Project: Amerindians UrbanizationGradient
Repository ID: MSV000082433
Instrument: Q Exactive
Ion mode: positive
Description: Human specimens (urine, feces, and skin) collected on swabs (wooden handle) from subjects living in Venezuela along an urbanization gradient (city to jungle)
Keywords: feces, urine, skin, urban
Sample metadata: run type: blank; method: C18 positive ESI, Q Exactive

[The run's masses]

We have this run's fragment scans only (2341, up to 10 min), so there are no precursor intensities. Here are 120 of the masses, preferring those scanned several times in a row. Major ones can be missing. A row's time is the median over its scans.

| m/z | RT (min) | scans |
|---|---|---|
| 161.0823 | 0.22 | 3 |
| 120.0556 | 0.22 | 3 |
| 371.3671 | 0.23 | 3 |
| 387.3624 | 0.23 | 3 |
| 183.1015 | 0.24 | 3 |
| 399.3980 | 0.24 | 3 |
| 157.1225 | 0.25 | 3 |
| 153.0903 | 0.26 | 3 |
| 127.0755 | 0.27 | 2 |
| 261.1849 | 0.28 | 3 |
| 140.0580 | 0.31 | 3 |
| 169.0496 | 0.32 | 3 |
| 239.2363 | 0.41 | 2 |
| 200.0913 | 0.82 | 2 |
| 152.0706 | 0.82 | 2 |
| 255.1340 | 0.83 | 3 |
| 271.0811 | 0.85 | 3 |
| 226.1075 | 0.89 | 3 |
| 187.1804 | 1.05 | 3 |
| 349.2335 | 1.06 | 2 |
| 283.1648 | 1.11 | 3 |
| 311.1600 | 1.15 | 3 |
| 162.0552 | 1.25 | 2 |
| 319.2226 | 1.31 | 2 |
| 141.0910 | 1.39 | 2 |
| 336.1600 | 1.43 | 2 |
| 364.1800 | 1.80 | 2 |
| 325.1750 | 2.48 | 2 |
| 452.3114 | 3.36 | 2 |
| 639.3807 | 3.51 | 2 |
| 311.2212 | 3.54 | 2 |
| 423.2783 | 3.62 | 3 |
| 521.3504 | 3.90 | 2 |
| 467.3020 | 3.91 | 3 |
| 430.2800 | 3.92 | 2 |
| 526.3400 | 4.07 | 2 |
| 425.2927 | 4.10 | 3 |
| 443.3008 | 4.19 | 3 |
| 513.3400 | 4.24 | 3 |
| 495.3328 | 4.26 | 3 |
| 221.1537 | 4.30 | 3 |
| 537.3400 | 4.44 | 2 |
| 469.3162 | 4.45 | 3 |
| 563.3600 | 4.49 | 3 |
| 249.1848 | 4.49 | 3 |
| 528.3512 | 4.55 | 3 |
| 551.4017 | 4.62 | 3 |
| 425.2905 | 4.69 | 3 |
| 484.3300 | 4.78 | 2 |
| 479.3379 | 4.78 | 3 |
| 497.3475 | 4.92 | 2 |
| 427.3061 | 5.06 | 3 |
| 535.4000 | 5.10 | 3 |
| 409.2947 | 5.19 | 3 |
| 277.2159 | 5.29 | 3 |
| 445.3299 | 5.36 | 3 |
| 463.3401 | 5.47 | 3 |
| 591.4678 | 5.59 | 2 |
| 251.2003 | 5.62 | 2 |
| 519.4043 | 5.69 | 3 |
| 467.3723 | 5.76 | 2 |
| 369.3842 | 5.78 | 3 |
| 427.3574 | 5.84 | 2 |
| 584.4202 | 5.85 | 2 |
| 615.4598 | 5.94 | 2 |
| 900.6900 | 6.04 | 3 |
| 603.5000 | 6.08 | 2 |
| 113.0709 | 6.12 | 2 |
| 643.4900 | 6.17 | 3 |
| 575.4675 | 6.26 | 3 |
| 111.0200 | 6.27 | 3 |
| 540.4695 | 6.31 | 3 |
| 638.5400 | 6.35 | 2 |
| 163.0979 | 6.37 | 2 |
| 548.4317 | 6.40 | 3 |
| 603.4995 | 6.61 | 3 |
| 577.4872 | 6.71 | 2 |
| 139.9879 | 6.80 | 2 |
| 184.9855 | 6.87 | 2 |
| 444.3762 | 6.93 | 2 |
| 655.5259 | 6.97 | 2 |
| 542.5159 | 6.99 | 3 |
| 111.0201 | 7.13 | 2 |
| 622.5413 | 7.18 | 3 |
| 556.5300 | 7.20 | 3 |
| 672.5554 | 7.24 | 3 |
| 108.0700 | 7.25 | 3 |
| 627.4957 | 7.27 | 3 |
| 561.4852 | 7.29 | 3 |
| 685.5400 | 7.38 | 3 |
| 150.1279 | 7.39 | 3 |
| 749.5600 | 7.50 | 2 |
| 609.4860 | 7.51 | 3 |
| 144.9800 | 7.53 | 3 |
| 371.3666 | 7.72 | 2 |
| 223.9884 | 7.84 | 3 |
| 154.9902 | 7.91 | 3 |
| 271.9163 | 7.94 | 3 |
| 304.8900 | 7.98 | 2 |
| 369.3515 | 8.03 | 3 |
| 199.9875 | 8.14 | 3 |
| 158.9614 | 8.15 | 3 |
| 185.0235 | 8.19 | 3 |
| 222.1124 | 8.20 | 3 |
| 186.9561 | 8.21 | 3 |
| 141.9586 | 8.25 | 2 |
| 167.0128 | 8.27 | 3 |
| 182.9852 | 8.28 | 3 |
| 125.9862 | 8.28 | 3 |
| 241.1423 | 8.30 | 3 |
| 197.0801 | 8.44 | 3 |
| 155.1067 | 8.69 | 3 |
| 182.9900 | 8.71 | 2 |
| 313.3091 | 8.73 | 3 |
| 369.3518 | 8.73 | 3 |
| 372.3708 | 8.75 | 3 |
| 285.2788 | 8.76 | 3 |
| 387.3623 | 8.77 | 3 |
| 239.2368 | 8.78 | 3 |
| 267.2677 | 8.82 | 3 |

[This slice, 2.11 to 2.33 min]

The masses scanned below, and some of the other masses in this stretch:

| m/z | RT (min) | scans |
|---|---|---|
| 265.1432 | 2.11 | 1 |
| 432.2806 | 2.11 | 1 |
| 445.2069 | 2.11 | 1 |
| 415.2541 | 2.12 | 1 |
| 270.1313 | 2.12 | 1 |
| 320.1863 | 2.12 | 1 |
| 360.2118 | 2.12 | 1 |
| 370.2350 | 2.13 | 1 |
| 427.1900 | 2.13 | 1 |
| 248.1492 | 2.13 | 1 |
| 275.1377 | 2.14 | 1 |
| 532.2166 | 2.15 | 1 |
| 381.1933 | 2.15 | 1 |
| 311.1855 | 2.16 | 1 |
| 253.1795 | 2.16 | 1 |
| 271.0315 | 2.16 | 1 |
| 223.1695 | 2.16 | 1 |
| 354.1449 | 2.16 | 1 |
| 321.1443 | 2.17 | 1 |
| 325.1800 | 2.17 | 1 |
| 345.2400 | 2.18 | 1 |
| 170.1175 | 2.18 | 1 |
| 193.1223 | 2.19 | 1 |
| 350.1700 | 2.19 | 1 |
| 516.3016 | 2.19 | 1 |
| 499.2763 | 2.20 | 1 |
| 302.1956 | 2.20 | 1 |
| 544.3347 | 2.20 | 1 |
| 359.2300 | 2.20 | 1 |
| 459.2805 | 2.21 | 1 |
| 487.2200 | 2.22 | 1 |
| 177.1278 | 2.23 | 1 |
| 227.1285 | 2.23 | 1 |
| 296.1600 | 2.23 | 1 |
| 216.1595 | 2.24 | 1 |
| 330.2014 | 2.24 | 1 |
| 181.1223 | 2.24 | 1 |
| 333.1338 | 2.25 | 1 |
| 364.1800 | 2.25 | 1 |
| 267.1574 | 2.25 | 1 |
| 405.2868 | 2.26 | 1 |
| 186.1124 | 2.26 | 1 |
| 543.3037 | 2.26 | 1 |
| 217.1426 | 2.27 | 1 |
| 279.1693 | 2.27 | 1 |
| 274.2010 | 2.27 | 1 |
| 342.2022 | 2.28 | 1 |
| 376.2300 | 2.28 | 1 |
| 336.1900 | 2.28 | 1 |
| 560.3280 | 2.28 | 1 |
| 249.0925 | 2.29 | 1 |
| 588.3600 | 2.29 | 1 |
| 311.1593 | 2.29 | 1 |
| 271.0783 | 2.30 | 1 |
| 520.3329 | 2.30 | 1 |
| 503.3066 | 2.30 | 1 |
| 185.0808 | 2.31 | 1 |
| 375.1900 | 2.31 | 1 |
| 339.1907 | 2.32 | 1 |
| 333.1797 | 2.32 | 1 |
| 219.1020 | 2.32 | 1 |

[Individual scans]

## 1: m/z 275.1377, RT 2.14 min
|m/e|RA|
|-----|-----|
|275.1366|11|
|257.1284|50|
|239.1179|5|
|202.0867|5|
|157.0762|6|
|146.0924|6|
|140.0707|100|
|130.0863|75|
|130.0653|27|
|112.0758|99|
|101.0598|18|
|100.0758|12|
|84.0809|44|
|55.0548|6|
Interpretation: Likely formula C15H18N2O3 ([M+H]+, ion C15H19N2O3+). Confidence 0.94.
Ranked candidates for C15H18N2O3 [M+H]+:
- O=C(O)CCCCNCC(=O)c1c[nH]c2ccccc12 (in silico): 0.10
- other: 0.90
Peak assignments:
- 55.0548 C4H7+
- 84.0809 C5H10N+
- 100.0758 C5H10NO+
- 101.0598 C5H9O2+
- 112.0758 C6H10NO+
- 130.0653 C9H8N+
- 130.0863 C6H12NO2+
- 140.0707 C7H10NO2+
- 157.0762 C10H9N2+
- 202.0867 C12H12NO2+
- 239.1179 C15H15N2O+
- 257.1284 C15H17N2O2+
- 275.1366 precursor

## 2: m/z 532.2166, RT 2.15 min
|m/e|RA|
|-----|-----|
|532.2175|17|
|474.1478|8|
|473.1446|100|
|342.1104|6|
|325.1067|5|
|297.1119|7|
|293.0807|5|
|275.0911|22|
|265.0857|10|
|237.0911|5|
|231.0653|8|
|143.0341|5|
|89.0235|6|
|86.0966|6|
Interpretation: Best ion formula, uncertain: C25H35NNaO10+. Another ion of the same compound would help confirm this. Confidence 0.69.
Peak assignments:
- 86.0966 C5H12N+
- 89.0235 C3H5O3+
- 143.0341 C6H7O4+
- 231.0653 C13H11O4+
- 237.0911 C16H13O2+
- 265.0857 C17H13O3+
- 293.0807 C16H14NaO4+
- 325.1067 C17H18NaO5+
- 473.1446 C22H26NaO10+
- 532.2175 precursor

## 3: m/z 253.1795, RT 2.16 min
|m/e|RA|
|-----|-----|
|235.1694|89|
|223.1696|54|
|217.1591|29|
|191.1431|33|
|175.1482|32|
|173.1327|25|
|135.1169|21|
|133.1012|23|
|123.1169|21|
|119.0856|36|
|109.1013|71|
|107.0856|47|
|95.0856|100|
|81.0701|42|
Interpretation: Likely formula C15H24O3 ([M+H]+, ion C15H25O3+). Confidence 0.88.
Peak assignments:
- 81.0701 C6H9+
- 95.0856 C7H11+
- 107.0856 C8H11+
- 109.1013 C8H13+
- 119.0856 C9H11+
- 123.1169 C9H15+
- 173.1327 C13H17+
- 175.1482 C13H19+
- 191.1431 C13H19O+
- 217.1591 C15H21O+
- 223.1696 C14H23O2+
- 235.1694 C15H23O2+

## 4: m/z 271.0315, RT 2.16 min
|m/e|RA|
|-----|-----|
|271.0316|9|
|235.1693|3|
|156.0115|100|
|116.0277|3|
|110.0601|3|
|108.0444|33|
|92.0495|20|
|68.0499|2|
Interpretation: sulfamethizole, C9H10N4O2S2, [M+H]+, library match (level 2). SMILES Cc1nnc(NS(=O)(=O)c2ccc(N)cc2)s1 Regioisomers cannot be ruled out by MS2.
Peak assignments:
- 92.0495 C6H6N+
- 108.0444 C6H6NO+
- 110.0601 C6H8NO+
- 116.0277 C3H6N3S+
- 156.0115 C6H6NO2S+
- 271.0316 precursor

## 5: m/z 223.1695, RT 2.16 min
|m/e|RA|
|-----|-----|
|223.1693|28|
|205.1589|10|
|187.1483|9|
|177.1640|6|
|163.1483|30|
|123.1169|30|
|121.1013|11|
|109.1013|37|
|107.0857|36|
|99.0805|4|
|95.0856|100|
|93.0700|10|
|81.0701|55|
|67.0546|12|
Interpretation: Ion formula C14H23O2+; adduct and structure open. Confidence 1.00.
Peak assignments:
- 67.0546 C5H7+
- 81.0701 C6H9+
- 93.0700 C7H9+
- 95.0856 C7H11+
- 99.0805 C6H11O+
- 107.0857 C8H11+
- 109.1013 C8H13+
- 123.1169 C9H15+
- 163.1483 C12H19+
- 177.1640 C13H21+
- 187.1483 C14H19+
- 205.1589 C14H21O+
- 223.1693 precursor

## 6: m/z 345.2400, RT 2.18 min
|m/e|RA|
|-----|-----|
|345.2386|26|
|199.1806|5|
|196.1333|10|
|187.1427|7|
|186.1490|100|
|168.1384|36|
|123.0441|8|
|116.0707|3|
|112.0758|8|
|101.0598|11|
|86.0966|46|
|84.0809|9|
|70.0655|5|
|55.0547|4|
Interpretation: Likely formula C17H32N2O5 ([M+H]+, ion C17H33N2O5+). Confidence 0.92.
Peak assignments:
- 55.0547 C4H7+
- 70.0655 C4H8N+
- 84.0809 C5H10N+
- 86.0966 C5H12N+
- 101.0598 C5H9O2+
- 112.0758 C6H10NO+
- 123.0441 C7H7O2+
- 168.1384 C10H18NO+
- 186.1490 C10H20NO2+
- 196.1333 C11H18NO2+
- 199.1806 C11H23N2O+
- 345.2386 precursor

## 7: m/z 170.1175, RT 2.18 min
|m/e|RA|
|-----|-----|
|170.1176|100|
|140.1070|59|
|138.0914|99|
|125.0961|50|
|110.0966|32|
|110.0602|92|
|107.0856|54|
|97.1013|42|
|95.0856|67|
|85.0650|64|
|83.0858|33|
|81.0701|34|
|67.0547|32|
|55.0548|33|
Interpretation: Ion formula C9H16NO2+; adduct and structure open. Confidence 0.98.
Peak assignments:
- 55.0548 C4H7+
- 67.0547 C5H7+
- 81.0701 C6H9+
- 83.0858 C6H11+
- 85.0650 C5H9O+
- 95.0856 C7H11+
- 97.1013 C7H13+
- 107.0856 C8H11+
- 110.0602 C6H8NO+
- 110.0966 C7H12N+
- 125.0961 C8H13O+
- 138.0914 C8H12NO+
- 140.1070 C8H14NO+
- 170.1176 precursor

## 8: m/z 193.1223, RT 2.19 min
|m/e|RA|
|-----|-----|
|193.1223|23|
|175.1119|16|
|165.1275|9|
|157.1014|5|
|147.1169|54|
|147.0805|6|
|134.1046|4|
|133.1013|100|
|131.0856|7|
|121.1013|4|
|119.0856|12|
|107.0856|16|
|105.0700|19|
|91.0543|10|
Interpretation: Ion formula C12H17O2+; adduct and structure open. Confidence 1.00.
Peak assignments:
- 91.0543 C7H7+
- 105.0700 C8H9+
- 107.0856 C8H11+
- 119.0856 C9H11+
- 131.0856 C10H11+
- 147.0805 C10H11O+
- 157.1014 C12H13+
- 165.1275 C11H17O+
- 175.1119 C12H15O+
- 193.1223 precursor

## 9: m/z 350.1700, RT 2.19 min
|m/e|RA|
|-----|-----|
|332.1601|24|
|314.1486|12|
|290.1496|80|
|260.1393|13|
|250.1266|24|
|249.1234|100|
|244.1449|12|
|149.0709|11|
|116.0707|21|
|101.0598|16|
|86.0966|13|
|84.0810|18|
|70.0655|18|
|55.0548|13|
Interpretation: Likely formula C17H23N3O5 ([M+H]+, ion C17H24N3O5+). Confidence 0.90.
Ranked candidates for C17H23N3O5 [M+H]+:
- Ser-Phe-Pro, NC(CO)C(=O)NC(Cc1ccccc1)C(=O)N1CCCC1C(=O)O: 0.18
- Phe-Ser-Pro, NC(Cc1ccccc1)C(=O)NC(CO)C(=O)N1CCCC1C(=O)O: 0.06
- other: 0.76
Peak assignments:
- 55.0548 C4H7+
- 70.0655 C4H8N+
- 84.0810 C5H10N+
- 86.0966 C5H12N+
- 101.0598 C5H9O2+
- 116.0707 C5H10NO2+
- 149.0709 C8H9N2O+
- 244.1449 C14H18N3O+
- 249.1234 C13H17N2O3+
- 260.1393 C14H18N3O2+
- 290.1496 C15H20N3O3+
- 314.1486 C17H20N3O3+
- 332.1601 C17H22N3O4+

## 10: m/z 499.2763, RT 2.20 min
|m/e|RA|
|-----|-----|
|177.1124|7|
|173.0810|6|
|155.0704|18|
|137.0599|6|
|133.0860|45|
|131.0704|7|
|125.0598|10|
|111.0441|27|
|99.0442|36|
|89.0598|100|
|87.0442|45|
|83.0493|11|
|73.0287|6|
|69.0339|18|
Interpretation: Likely formula C22H42O12 ([M+H]+, ion C22H43O12+). Confidence 0.92.
Ranked candidates for C22H42O12 [M+H]+:
- OCCOCCOCCOCCOC1COC2C(OCCOCCOCCOCCO)COC12: 0.43
- O=C(CCCCC(=O)OCCOCCOCCOCCO)OCCOCCOCCOCCO: 0.11
- other: 0.46
Peak assignments:
- 69.0339 C4H5O+
- 73.0287 C3H5O2+
- 83.0493 C5H7O+
- 87.0442 C4H7O2+
- 89.0598 C4H9O2+
- 99.0442 C5H7O2+
- 111.0441 C6H7O2+
- 125.0598 C7H9O2+
- 131.0704 C6H11O3+
- 137.0599 C8H9O2+
- 155.0704 C8H11O3+
- 173.0810 C8H13O4+
- 177.1124 C8H17O4+

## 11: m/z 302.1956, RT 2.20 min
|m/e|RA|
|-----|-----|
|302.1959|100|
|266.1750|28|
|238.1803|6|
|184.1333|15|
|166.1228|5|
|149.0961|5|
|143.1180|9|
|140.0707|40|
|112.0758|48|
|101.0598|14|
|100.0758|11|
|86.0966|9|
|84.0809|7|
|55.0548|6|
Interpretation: Likely formula C15H27NO5 ([M+H]+, ion C15H28NO5+). Confidence 0.90.
Peak assignments:
- 55.0548 C4H7+
- 84.0809 C5H10N+
- 86.0966 C5H12N+
- 100.0758 C5H10NO+
- 101.0598 C5H9O2+
- 112.0758 C6H10NO+
- 140.0707 C7H10NO2+
- 149.0961 C10H13O+
- 166.1228 C10H16NO+
- 184.1333 C10H18NO2+
- 238.1803 C14H24NO2+
- 266.1750 C15H24NO3+
- 302.1959 precursor

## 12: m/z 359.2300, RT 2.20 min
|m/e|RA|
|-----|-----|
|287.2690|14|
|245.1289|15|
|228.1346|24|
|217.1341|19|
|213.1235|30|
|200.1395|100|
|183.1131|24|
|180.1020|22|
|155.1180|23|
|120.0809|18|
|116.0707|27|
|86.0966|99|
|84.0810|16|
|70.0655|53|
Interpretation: Tentatively Asn-Leu-Ile, CCC(C)C(NC(=O)C(CC(C)C)NC(=O)C(N)CC(N)=O)C(=O)O or a related isomer (C16H30N4O5, [M+H]+). Confidence 0.52.
Peak assignments:
- 70.0655 C4H8N+
- 84.0810 C5H10N+
- 86.0966 C5H12N+
- 116.0707 C5H10NO2+
- 120.0809 C8H10N+
- 155.1180 C8H15N2O+
- 180.1020 C10H14NO2+
- 183.1131 C9H15N2O2+
- 200.1395 C9H18N3O2+
- 213.1235 C10H17N2O3+
- 217.1341 C13H17N2O+
- 228.1346 C10H18N3O3+
- 245.1289 C14H17N2O2+

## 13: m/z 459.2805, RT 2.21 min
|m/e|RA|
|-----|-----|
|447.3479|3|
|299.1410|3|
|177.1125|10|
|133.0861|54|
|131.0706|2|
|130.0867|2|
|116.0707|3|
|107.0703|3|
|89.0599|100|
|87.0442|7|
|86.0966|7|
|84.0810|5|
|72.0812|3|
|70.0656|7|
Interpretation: Likely decaethylene glycol, OCCOCCOCCOCCOCCOCCOCCOCCOCCOCCO (C20H42O11, [M+H]+). Confidence 0.90. Class: Organooxygen compounds.
Ranked candidates for C20H42O11 [M+H]+:
- decaethylene glycol, OCCOCCOCCOCCOCCOCCOCCOCCOCCOCCO: 0.90
- other: 0.10
Peak assignments:
- 87.0442 C4H7O2+
- 89.0599 C4H9O2+
- 177.1125 C8H17O4+

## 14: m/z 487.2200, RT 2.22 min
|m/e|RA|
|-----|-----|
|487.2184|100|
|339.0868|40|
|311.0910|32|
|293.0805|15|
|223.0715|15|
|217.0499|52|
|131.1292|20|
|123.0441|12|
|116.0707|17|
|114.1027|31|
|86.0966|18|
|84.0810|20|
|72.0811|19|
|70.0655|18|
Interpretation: Best ion formula, uncertain: C24H31N4O7+. This scan alone may not settle the call. Confidence 0.62.
Peak assignments:
- 70.0655 C4H8N+
- 72.0811 C4H10N+
- 84.0810 C5H10N+
- 86.0966 C5H12N+
- 114.1027 C5H12N3+
- 116.0707 C5H10NO2+
- 123.0441 C7H7O2+
- 131.1292 C5H15N4+
- 223.0715 C10H11N2O4+
- 293.0805 C18H13O4+
- 311.0910 C18H15O5+
- 339.0868 C19H15O6+
- 487.2184 precursor

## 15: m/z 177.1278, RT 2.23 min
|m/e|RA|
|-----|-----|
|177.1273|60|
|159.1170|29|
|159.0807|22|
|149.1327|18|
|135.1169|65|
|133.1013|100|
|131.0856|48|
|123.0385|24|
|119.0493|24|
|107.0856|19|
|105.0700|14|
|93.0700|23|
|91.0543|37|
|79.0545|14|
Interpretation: Ion formula C12H17O+; adduct and structure open. Confidence 1.00.
Peak assignments:
- 79.0545 C6H7+
- 91.0543 C7H7+
- 93.0700 C7H9+
- 105.0700 C8H9+
- 107.0856 C8H11+
- 119.0493 C8H7O+
- 131.0856 C10H11+
- 149.1327 C11H17+
- 159.1170 C12H15+
- 177.1273 precursor

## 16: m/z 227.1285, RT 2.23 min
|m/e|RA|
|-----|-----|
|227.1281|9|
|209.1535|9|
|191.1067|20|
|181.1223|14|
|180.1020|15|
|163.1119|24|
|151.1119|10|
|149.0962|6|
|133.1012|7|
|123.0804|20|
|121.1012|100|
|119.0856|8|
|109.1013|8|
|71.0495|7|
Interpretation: Likely formula C12H18O4 ([M+H]+, ion C12H19O4+). Confidence 0.87.
Peak assignments:
- 71.0495 C4H7O+
- 109.1013 C8H13+
- 119.0856 C9H11+
- 123.0804 C8H11O+
- 149.0962 C10H13O+
- 151.1119 C10H15O+
- 163.1119 C11H15O+
- 181.1223 C11H17O2+
- 191.1067 C12H15O2+
- 227.1281 precursor

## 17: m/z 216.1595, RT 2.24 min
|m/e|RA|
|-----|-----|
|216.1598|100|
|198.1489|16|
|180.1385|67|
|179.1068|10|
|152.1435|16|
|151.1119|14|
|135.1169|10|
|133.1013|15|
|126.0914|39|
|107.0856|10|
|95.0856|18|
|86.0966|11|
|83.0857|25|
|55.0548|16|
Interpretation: Ion formula C11H22NO3+; adduct and structure open. Confidence 1.00.
Peak assignments:
- 55.0548 C4H7+
- 83.0857 C6H11+
- 86.0966 C5H12N+
- 95.0856 C7H11+
- 107.0856 C8H11+
- 126.0914 C7H12NO+
- 151.1119 C10H15O+
- 152.1435 C10H18N+
- 180.1385 C11H18NO+
- 198.1489 C11H20NO2+
- 216.1598 precursor

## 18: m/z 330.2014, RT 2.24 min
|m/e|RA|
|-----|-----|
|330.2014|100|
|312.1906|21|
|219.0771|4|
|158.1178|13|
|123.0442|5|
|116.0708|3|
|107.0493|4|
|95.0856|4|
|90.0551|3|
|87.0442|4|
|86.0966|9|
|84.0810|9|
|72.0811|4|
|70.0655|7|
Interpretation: Best ion formula, uncertain: C15H28N3O5+. This scan alone may not settle the call. Confidence 0.80.
Peak assignments:
- 70.0655 C4H8N+
- 72.0811 C4H10N+
- 84.0810 C5H10N+
- 86.0966 C5H12N+
- 87.0442 C4H7O2+
- 90.0551 C3H8NO2+
- 95.0856 C7H11+
- 107.0493 C7H7O+
- 116.0708 C5H10NO2+
- 123.0442 C7H7O2+
- 158.1178 C8H16NO2+
- 312.1906 C15H26N3O4+
- 330.2014 precursor

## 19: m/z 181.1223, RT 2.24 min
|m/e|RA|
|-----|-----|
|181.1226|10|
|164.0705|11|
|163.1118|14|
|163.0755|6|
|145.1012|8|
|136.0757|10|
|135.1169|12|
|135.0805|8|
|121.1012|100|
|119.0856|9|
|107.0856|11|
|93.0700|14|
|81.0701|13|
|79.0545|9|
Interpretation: Likely formula C11H16O2 ([M+H]+, ion C11H17O2+). Confidence 0.86.
Peak assignments:
- 79.0545 C6H7+
- 81.0701 C6H9+
- 93.0700 C7H9+
- 107.0856 C8H11+
- 119.0856 C9H11+
- 135.0805 C9H11O+
- 145.1012 C11H13+
- 163.1118 C11H15O+
- 181.1226 precursor

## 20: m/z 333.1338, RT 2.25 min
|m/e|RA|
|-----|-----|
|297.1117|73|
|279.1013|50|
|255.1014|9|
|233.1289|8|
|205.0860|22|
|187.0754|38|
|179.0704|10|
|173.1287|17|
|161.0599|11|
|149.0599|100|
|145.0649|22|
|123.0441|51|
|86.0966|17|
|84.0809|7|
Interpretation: Losses from the precursor: 2 H2O to 297.1117, 3 H2O to 279.1013, C6H10O4 to 187.0754. By mass alone: 86.0966 C5H12N+, 84.0809 C5H10N+. Formula: undetermined. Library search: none.

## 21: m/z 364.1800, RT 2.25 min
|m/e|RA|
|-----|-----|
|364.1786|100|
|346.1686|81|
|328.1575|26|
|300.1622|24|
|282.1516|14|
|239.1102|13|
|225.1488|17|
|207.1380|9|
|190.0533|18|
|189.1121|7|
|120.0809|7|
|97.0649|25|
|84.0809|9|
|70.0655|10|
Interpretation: Best ion formula, uncertain: C16H30NO6S+. This scan alone may not settle the call. Confidence 0.53.
Peak assignments:
- 70.0655 C4H8N+
- 84.0809 C5H10N+
- 97.0649 C6H9O+
- 120.0809 C8H10N+
- 189.1121 C9H17O4+
- 190.0533 C7H12NO3S+
- 207.1380 C13H19O2+
- 225.1488 C13H21O3+
- 239.1102 C13H19O2S+
- 282.1516 C15H24NO2S+
- 300.1622 C15H26NO3S+
- 328.1575 C16H26NO4S+
- 346.1686 C16H28NO5S+
- 364.1786 precursor

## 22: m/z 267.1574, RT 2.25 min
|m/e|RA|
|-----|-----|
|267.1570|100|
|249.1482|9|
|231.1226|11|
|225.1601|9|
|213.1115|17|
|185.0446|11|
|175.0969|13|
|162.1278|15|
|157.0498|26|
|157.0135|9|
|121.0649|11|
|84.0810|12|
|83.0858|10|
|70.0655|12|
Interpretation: Losses from the precursor: H2O to 249.1482. By mass alone: 162.1278 C11H16N+, 84.0810 C5H10N+, 83.0858 C6H11+, 70.0655 C4H8N+. Formula: undetermined. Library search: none.

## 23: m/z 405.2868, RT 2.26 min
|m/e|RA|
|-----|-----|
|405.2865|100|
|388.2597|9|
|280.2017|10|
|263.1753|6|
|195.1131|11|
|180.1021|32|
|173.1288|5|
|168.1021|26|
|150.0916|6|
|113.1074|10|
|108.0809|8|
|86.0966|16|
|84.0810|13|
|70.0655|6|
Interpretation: Best ion formula, uncertain: C22H37N4O3+. Confidence 0.78.
Peak assignments:
- 70.0655 C4H8N+
- 84.0810 C5H10N+
- 86.0966 C5H12N+
- 108.0809 C7H10N+
- 113.1074 C6H13N2+
- 150.0916 C9H12NO+
- 168.1021 C9H14NO2+
- 173.1288 C8H17N2O2+
- 180.1021 C10H14NO2+
- 195.1131 C10H15N2O2+
- 263.1753 C15H23N2O2+
- 280.2017 C15H26N3O2+
- 388.2597 C22H34N3O3+
- 405.2865 precursor

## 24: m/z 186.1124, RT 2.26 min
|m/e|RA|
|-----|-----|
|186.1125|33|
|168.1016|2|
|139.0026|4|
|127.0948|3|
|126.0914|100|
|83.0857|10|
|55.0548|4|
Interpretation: Ion formula C9H16NO3+; adduct and structure open. Confidence 0.99.
Peak assignments:
- 83.0857 C6H11+
- 126.0914 C7H12NO+
- 186.1125 precursor

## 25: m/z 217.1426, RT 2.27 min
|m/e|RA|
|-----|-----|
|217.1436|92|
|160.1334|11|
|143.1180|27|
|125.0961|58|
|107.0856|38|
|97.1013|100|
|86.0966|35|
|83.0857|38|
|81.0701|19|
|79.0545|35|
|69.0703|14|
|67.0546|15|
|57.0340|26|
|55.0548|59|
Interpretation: By mass alone: 97.1013 C7H13+, 86.0966 C5H12N+, 83.0857 C6H11+, 81.0701 C6H9+, 69.0703 C5H9+, 67.0546 C5H7+, 57.0340 C3H5O+, 55.0548 C4H7+. Formula: undetermined. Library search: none.

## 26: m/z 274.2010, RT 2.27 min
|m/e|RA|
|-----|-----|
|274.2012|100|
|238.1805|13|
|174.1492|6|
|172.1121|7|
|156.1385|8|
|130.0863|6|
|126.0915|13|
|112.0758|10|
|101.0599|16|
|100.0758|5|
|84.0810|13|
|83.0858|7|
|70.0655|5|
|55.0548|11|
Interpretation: Likely formula C14H27NO4 ([M+H]+, ion C14H28NO4+). Confidence 0.78.
Peak assignments:
- 55.0548 C4H7+
- 70.0655 C4H8N+
- 83.0858 C6H11+
- 84.0810 C5H10N+
- 100.0758 C5H10NO+
- 101.0599 C5H9O2+
- 112.0758 C6H10NO+
- 126.0915 C7H12NO+
- 130.0863 C6H12NO2+
- 156.1385 C9H18NO+
- 172.1121 C12H14N+
- 174.1492 C9H20NO2+
- 238.1805 C14H24NO2+
- 274.2012 precursor

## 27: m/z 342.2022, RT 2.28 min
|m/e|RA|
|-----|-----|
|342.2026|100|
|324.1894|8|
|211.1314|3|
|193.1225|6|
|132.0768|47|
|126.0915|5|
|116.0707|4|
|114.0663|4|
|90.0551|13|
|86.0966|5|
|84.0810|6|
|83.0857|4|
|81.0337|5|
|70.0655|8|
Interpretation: Likely formula C16H27N3O5 ([M+H]+, ion C16H28N3O5+). Confidence 0.88.
Peak assignments:
- 70.0655 C4H8N+
- 81.0337 C5H5O+
- 83.0857 C6H11+
- 84.0810 C5H10N+
- 86.0966 C5H12N+
- 90.0551 C3H8NO2+
- 114.0663 C4H8N3O+
- 116.0707 C5H10NO2+
- 126.0915 C7H12NO+
- 132.0768 C4H10N3O2+
- 193.1225 C12H17O2+
- 342.2026 precursor

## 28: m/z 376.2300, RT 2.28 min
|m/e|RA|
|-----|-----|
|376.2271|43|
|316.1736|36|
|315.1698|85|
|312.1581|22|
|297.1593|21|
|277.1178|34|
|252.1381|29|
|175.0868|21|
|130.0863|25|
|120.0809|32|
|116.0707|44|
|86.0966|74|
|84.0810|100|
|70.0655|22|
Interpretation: Tentatively the lipid CAR 11:1;O3 (C18H33NO7, [M+H]+). This scan alone may not settle the call. Confidence 0.60.
Peak assignments:
- 70.0655 C4H8N+
- 84.0810 C5H10N+
- 86.0966 C5H12N+
- 116.0707 C5H10NO2+
- 120.0809 C8H10N+
- 130.0863 C6H12NO2+
- 297.1593 C15H23NO5+•
- 312.1581 C16H24O6+•
- 315.1698 C15H25NO6+•

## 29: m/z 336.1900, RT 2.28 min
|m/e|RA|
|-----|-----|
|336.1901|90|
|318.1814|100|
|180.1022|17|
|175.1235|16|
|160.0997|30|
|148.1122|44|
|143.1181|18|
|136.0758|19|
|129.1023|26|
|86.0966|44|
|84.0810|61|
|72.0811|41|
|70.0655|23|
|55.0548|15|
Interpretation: Likely formula C17H25N3O4 ([M+H]+, ion C17H26N3O4+). This scan alone may not settle the call. Confidence 0.73.
Ranked candidates for C17H25N3O4 [M+H]+:
- Ile-Gly-Phe, CCC(C)C(N)C(=O)NCC(=O)NC(Cc1ccccc1)C(=O)O: 0.42
- Leu-Gly-Phe, CC(C)CC(N)C(=O)NCC(=O)NC(Cc1ccccc1)C(=O)O: 0.11
- other: 0.47
Peak assignments:
- 55.0548 C4H7+
- 70.0655 C4H8N+
- 72.0811 C4H10N+
- 84.0810 C5H10N+
- 86.0966 C5H12N+
- 129.1023 C6H13N2O+
- 136.0758 C8H10NO+
- 143.1181 C7H15N2O+
- 148.1122 C10H14N+
- 160.0997 C10H12N2+•
- 175.1235 C11H15N2+
- 180.1022 C10H14NO2+
- 318.1814 C17H24N3O3+
- 336.1901 precursor

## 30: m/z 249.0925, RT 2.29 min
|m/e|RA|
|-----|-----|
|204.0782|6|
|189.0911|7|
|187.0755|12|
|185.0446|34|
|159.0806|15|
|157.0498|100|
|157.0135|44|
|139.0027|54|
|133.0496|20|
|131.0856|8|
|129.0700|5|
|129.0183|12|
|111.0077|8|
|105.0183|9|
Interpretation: By mass alone: 131.0856 C10H11+, 129.0700 C10H9+. Formula: undetermined. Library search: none.

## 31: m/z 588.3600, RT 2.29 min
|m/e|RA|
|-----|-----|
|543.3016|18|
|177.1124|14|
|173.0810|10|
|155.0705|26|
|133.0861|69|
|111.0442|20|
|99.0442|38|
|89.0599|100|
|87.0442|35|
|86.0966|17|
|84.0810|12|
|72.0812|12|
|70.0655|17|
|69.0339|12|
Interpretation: Likely formula C26H50O13 ([M+NH4]+, ion C26H54NO13+). Confidence 0.84.
Peak assignments:
- 69.0339 C4H5O+
- 87.0442 C4H7O2+
- 89.0599 C4H9O2+
- 99.0442 C5H7O2+
- 111.0442 C6H7O2+
- 155.0705 C8H11O3+
- 173.0810 C8H13O4+
- 177.1124 C8H17O4+
- 543.3016 C24H47O13+

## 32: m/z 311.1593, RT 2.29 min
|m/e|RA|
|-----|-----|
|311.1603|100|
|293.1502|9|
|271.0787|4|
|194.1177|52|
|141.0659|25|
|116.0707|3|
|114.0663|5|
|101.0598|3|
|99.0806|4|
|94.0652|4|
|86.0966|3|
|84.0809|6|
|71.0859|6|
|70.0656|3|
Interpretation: Likely formula C15H22N2O5 ([M+H]+, ion C15H23N2O5+). Confidence 0.78.
Peak assignments:
- 70.0656 C4H8N+
- 71.0859 C5H11+
- 84.0809 C5H10N+
- 86.0966 C5H12N+
- 94.0652 C6H8N+
- 99.0806 C6H11O+
- 101.0598 C5H9O2+
- 116.0707 C5H10NO2+
- 141.0659 C6H9N2O2+
- 194.1177 C11H16NO2+
- 293.1502 C15H21N2O4+
- 311.1603 precursor

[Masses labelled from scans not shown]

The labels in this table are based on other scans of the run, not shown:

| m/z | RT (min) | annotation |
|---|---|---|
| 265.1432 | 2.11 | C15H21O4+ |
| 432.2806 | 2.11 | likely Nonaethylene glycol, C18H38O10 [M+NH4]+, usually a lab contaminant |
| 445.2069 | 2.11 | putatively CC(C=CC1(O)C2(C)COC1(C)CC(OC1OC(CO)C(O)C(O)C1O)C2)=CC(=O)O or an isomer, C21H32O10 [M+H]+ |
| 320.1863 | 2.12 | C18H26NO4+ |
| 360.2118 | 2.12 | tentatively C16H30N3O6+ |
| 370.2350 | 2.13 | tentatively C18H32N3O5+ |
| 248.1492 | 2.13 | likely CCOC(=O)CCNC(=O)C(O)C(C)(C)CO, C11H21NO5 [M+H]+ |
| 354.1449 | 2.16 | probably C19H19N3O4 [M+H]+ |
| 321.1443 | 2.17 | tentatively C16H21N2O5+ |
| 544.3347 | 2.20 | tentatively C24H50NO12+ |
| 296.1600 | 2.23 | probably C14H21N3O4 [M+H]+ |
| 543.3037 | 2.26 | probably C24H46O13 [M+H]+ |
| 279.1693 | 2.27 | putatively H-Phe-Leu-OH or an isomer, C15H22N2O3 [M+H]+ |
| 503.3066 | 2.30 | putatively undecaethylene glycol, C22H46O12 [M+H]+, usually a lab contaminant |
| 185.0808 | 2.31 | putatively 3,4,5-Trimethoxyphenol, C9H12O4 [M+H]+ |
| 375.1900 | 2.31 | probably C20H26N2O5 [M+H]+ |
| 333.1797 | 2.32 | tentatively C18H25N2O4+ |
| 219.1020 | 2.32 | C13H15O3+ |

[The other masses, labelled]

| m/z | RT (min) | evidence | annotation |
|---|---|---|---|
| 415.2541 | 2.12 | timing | probably [M+H]+ of the molecule that gives 432.2806 (likely Nonaethylene glycol), usually a lab contaminant |
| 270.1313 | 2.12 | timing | probably [M+Na]+ of the molecule that gives 248.1492 (likely CCOC(=O)CCNC(=O)C(O)C(C)(C)CO) |
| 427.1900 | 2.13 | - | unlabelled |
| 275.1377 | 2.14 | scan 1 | probably C15H18N2O3 [M+H]+ |
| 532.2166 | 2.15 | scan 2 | tentatively C25H35NNaO10+ |
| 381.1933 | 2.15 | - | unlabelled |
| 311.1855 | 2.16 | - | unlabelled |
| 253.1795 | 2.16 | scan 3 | probably C15H24O3 [M+H]+ |
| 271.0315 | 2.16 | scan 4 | putatively sulfamethizole, C9H10N4O2S2 [M+H]+, often an added standard |
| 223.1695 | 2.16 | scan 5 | C14H23O2+ |
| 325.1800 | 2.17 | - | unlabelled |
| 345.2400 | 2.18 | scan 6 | probably C17H32N2O5 [M+H]+ |
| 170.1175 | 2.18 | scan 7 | C9H16NO2+ |
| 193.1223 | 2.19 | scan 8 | C12H17O2+ |
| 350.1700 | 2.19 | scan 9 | probably C17H23N3O5 [M+H]+ |
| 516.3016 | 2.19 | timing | probably [M+NH4]+ of the molecule that gives 499.2763 (C22H42O12) |
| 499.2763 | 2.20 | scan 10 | probably C22H42O12 [M+H]+ |
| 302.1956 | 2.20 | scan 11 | probably C15H27NO5 [M+H]+ |
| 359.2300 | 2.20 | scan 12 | tentatively Asn-Leu-Ile or an isomer, C16H30N4O5 [M+H]+ |
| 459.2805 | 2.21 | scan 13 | likely decaethylene glycol, C20H42O11 [M+H]+, usually a lab contaminant |
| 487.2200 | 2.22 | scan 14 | tentatively C24H31N4O7+ |
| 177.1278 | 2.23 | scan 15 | C12H17O+ |
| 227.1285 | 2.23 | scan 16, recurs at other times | probably C12H18O4 [M+H]+ (perhaps background, or a peak's tail) |
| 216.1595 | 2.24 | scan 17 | C11H22NO3+ |
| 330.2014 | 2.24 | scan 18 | tentatively C15H28N3O5+ |
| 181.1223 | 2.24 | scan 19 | probably C11H16O2 [M+H]+ |
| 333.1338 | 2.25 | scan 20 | unlabelled |
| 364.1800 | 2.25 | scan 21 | tentatively C16H30NO6S+ |
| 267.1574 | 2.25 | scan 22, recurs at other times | unlabelled (perhaps background, or a peak's tail) |
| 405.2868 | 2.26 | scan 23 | tentatively C22H37N4O3+ |
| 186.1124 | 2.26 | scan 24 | C9H16NO3+ |
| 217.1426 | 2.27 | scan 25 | unlabelled |
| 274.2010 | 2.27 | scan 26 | probably C14H27NO4 [M+H]+ |
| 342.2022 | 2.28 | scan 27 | probably C16H27N3O5 [M+H]+ |
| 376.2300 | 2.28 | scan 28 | tentatively CAR 11:1;O3, C18H33NO7 [M+H]+ |
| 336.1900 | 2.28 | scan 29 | probably C17H25N3O4 [M+H]+ |
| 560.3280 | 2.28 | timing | probably [M+NH4]+ of the molecule that gives 543.3037 (C24H46O13) |
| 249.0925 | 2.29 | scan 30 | unlabelled |
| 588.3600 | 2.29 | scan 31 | probably C26H50O13 [M+NH4]+ |
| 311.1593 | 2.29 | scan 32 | probably C15H22N2O5 [M+H]+ |
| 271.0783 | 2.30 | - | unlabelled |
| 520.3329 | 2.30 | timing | probably [M+NH4]+ of the molecule that gives 503.3066 (putatively undecaethylene glycol), usually a lab contaminant |
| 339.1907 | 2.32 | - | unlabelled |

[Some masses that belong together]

- At 2.11 min, 2 masses probably come from one molecule, likely Nonaethylene glycol (C18H38O10), usually a lab contaminant: 432.2806 [M+NH4]+ and 415.2541 [M+H]+.
- At 2.13 min, 2 masses probably come from one molecule, likely CCOC(=O)CCNC(=O)C(O)C(C)(C)CO (C11H21NO5): 248.1492 [M+H]+ and 270.1313 [M+Na]+.
- At 2.20 min, 2 masses probably come from one molecule, C22H42O12: 499.2763 [M+H]+ and 516.3016 [M+NH4]+.
- At 2.26 min, 2 masses probably come from one molecule, C24H46O13: 543.3037 [M+H]+ and 560.3280 [M+NH4]+.
- At 2.30 min, 2 masses probably come from one molecule, putatively undecaethylene glycol (C22H46O12), usually a lab contaminant: 503.3066 [M+H]+ and 520.3329 [M+NH4]+.